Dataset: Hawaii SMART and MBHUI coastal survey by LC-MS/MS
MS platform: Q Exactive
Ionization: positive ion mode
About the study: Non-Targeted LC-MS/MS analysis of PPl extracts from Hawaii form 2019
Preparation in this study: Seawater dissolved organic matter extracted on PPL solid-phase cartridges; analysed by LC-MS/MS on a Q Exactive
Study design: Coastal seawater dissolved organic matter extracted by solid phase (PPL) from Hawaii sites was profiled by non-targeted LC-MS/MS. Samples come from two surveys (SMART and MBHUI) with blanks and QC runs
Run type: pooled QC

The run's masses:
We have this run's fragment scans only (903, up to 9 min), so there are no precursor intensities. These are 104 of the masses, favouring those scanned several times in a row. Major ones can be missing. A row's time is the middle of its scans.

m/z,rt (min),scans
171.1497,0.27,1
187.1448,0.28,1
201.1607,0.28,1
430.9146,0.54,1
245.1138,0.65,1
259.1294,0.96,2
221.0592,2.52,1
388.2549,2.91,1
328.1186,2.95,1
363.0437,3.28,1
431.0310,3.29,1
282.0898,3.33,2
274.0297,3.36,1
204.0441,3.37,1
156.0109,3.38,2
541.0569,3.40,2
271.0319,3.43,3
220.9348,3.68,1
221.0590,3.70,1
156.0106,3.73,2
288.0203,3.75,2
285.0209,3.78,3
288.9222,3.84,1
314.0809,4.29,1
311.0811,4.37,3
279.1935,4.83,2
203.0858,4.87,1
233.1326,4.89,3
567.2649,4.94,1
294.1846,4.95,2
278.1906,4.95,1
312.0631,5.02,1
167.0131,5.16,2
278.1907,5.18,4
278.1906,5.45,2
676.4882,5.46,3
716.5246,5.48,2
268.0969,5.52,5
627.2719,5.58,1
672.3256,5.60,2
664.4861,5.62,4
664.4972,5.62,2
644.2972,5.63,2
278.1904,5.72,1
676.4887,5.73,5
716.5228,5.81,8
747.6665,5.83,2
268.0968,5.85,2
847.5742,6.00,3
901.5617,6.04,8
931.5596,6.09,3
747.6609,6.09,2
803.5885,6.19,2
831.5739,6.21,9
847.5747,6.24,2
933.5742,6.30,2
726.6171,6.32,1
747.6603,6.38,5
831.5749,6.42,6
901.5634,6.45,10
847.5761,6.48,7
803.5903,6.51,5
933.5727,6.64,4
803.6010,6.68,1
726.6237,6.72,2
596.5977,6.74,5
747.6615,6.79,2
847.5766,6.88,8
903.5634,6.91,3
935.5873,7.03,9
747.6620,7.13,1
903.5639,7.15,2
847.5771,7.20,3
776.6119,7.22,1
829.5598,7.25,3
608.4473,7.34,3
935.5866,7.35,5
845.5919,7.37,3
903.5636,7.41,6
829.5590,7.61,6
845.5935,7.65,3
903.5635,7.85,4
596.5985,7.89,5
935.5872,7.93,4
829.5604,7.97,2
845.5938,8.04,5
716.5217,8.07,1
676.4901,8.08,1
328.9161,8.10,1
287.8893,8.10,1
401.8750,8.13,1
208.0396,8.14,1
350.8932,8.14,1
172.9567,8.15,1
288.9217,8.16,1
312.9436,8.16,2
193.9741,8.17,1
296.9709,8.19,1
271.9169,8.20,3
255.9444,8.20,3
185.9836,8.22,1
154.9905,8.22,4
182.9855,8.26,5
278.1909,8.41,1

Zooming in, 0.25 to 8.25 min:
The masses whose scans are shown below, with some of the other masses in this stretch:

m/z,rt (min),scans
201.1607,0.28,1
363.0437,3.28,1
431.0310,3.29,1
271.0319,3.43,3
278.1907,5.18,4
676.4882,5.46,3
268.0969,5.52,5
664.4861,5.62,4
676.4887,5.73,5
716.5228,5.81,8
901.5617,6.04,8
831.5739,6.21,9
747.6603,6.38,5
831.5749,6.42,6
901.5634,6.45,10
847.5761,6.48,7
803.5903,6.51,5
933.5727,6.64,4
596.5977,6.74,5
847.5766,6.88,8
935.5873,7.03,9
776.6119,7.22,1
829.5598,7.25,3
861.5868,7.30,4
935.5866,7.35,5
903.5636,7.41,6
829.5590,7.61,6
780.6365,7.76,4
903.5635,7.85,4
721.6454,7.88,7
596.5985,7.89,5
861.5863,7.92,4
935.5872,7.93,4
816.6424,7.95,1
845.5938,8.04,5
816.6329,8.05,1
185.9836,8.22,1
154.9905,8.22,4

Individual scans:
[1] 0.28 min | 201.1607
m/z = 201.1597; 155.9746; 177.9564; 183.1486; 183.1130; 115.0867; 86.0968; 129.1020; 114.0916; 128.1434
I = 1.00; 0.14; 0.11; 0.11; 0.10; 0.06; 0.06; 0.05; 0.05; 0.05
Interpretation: Best ion formula, uncertain: C10H21N2O2+. This spectrum alone may not be enough to confirm it.
Peaks:
- 201.1597 precursor
- 183.1486 C10H19N2O+ (H2O lost)
- 129.1020 C6H13N2O+ (C4H8O lost)
- 128.1434 C8H18N+ (C2H3NO2 lost)
- 115.0867 C5H11N2O+ (C5H10O lost)
- 114.0916 C6H12NO+ (C4H9NO lost)
- 86.0968 C5H12N+

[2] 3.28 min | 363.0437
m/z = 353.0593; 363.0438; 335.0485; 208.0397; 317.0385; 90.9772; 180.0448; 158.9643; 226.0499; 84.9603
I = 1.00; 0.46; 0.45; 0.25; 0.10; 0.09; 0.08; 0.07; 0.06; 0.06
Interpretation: Neutral losses: CO to 335.0485, CH2O2 to 317.0385.

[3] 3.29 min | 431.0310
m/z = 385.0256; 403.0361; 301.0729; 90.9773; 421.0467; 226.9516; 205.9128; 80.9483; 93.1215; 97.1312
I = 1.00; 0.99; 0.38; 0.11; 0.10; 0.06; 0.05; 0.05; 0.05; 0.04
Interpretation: Neutral losses: CO to 403.0361, CH2O2 to 385.0256. Formula candidates: C18H17Cl2O8+ 0.13.

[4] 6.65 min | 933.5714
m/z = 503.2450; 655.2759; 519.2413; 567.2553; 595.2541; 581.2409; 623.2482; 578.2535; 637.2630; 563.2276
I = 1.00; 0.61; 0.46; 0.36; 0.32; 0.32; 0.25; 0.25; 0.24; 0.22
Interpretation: Unknown.

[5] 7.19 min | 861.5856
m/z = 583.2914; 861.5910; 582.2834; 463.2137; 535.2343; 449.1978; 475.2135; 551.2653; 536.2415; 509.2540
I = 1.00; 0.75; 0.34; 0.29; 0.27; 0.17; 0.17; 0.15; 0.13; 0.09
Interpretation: Best ion formula, uncertain: C54H77N4O5+.
Peaks:
- 861.5910 precursor
- 583.2914 C34H39N4O5+
- 582.2834 C34H38N4O5+•
- 551.2653 C33H35N4O4+
- 536.2415 C34H34NO5+
- 535.2343 C32H31N4O4+
- 509.2540 C31H33N4O3+
- 475.2135 C30H27N4O2+
- 463.2137 C29H27N4O2+
- 449.1978 C28H25N4O2+
Chance of each structure for C54H76N4O5 [M+H]+:
- CCc1c(C)c2[nH]c1=Cc1[nH]c3c(c1C)C(=O)C(C(=O)OC)C3=C1NC(=Cc3[nH]c(c(C)c3C)C=2)C(C)C1CCC(=O)OCC=C(C)CCCC(C)CCCC(C)CCCC(C)C 9%
- CCC1c2cc3cc4c([nH]3)c(c3nc(cc5[nH]c(cc(n2)C1C)c(C(C)=O)c5C)C(C)C3CCC(=O)OCC=C(C)CCCC(C)CCCC(C)CCCC(C)C)C(C(=O)OC)C4 3%
- C=Cc1c2[nH]c(c1C)C=C1NC(C3=c4[nH]c(c(C)c4=C(O)C3C(=O)OC)C=c3[nH]c(c(C)c3CC)=C2)C(CCC(=O)OCC=C(C)CCCC(C)CCCC(C)CCCCC)C1C 3%
- not listed 85%

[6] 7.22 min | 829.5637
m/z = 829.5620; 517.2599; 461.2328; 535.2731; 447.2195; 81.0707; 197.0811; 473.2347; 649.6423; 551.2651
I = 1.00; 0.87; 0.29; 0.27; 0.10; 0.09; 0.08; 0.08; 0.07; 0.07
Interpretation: Low-mass fragments fit 81.0707 C6H9+.

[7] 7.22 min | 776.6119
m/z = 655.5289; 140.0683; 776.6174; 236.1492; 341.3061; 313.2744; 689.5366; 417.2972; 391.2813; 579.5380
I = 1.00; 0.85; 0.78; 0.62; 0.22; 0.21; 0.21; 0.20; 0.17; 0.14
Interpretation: Unassigned.

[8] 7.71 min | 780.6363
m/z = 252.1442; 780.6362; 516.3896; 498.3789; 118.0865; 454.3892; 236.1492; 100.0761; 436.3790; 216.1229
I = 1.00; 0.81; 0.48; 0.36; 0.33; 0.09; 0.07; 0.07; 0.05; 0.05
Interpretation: Best ion formula, uncertain: C46H86NO8+.
Peaks:
- 780.6362 precursor
- 516.3896 C28H54NO7+
- 498.3789 C28H52NO6+
- 454.3892 C27H52NO4+
- 436.3790 C27H50NO3+
- 252.1442 C10H22NO6+
- 236.1492 C10H22NO5+
- 216.1229 C10H18NO4+
- 118.0865 C5H12NO2+
- 100.0761 C5H10NO+

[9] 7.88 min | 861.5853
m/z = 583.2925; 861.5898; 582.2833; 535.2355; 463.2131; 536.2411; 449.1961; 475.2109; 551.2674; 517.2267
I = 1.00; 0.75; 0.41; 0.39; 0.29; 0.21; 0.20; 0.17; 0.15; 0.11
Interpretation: Best ion formula, uncertain: C54H77N4O5+.
Peaks:
- 861.5898 precursor
- 583.2925 C34H39N4O5+
- 582.2833 C34H38N4O5+•
- 551.2674 C33H35N4O4+
- 536.2411 C34H34NO5+
- 535.2355 C32H31N4O4+
- 517.2267 C34H31NO4+•
- 475.2109 C27H29N3O5+•
- 463.2131 C29H27N4O2+
- 449.1961 C28H25N4O2+
Chance of each structure for C54H76N4O5 [M+H]+:
- CCc1c(C)c2[nH]c1=Cc1[nH]c3c(c1C)C(=O)C(C(=O)OC)C3=C1NC(=Cc3[nH]c(c(C)c3C)C=2)C(C)C1CCC(=O)OCC=C(C)CCCC(C)CCCC(C)CCCC(C)C 9%
- CCC1c2cc3cc4c([nH]3)c(c3nc(cc5[nH]c(cc(n2)C1C)c(C(C)=O)c5C)C(C)C3CCC(=O)OCC=C(C)CCCC(C)CCCC(C)CCCC(C)C)C(C(=O)OC)C4 3%
- C=Cc1c2[nH]c(c1C)C=C1NC(C3=c4[nH]c(c(C)c4=C(O)C3C(=O)OC)C=c3[nH]c(c(C)c3CC)=C2)C(CCC(=O)OCC=C(C)CCCC(C)CCCC(C)CCCCC)C1C 3%
- not listed 85%

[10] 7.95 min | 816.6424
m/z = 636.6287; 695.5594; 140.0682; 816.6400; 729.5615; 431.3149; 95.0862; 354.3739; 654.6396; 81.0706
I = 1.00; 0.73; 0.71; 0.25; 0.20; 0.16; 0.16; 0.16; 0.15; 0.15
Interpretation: Low-mass fragments fit 95.0862 C7H11+, 81.0706 C6H9+.

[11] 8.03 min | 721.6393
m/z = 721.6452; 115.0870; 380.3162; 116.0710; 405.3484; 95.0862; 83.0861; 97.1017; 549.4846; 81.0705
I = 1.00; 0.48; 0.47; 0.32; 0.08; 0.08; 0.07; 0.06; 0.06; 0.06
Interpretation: Low-mass fragments fit 116.0710 C5H10NO2+, 115.0870 C5H11N2O+, 97.1017 C7H13+, 95.0862 C7H11+, 83.0861 C6H11+, 81.0705 C6H9+.

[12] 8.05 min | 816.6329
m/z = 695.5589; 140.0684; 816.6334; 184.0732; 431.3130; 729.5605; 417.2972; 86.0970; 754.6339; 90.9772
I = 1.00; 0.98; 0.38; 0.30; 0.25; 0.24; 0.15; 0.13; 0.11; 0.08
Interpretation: Low-mass fragments fit 86.0970 C5H12N+.

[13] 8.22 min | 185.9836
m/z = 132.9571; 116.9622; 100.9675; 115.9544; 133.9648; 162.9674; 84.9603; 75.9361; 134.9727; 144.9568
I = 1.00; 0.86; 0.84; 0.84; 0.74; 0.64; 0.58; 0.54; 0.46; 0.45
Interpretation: Reads as inorganic or metal-containing ion.

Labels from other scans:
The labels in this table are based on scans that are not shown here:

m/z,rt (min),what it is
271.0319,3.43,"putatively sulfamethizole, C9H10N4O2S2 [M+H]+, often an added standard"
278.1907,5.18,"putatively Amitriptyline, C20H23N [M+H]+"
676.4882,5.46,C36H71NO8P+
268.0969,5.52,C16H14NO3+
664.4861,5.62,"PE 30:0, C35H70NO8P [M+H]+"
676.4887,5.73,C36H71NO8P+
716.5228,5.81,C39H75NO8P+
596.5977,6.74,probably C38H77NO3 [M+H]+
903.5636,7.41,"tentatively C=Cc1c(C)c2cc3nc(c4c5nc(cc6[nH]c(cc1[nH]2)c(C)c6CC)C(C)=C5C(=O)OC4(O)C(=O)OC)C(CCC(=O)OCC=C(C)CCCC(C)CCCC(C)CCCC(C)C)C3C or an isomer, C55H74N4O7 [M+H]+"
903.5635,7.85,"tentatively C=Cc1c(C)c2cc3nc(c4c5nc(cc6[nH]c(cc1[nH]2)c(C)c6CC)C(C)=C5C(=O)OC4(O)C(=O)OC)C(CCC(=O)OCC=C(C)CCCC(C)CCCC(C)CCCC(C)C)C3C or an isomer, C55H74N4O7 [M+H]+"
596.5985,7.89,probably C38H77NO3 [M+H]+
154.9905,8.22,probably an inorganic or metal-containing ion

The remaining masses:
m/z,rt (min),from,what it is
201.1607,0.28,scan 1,tentatively C10H21N2O2+
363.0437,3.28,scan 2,unassigned
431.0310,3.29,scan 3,unassigned
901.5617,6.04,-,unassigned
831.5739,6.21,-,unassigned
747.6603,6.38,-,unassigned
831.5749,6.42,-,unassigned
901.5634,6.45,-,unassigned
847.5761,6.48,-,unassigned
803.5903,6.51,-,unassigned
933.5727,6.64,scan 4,unassigned
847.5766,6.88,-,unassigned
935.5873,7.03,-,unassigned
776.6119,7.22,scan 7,unassigned
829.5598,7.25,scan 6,unassigned
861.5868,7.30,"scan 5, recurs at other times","tentatively C54H77N4O5+ (perhaps background, or a peak's tail)"
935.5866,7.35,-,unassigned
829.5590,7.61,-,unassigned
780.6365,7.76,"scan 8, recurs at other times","tentatively C46H86NO8+ (perhaps background, or a peak's tail)"
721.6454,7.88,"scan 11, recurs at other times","unassigned (perhaps background, or a peak's tail)"
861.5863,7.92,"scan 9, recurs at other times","tentatively C54H77N4O5+ (perhaps background, or a peak's tail)"
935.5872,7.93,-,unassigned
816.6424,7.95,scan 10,unassigned
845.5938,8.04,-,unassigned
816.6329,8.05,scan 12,unassigned
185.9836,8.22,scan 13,probably an inorganic or metal-containing ion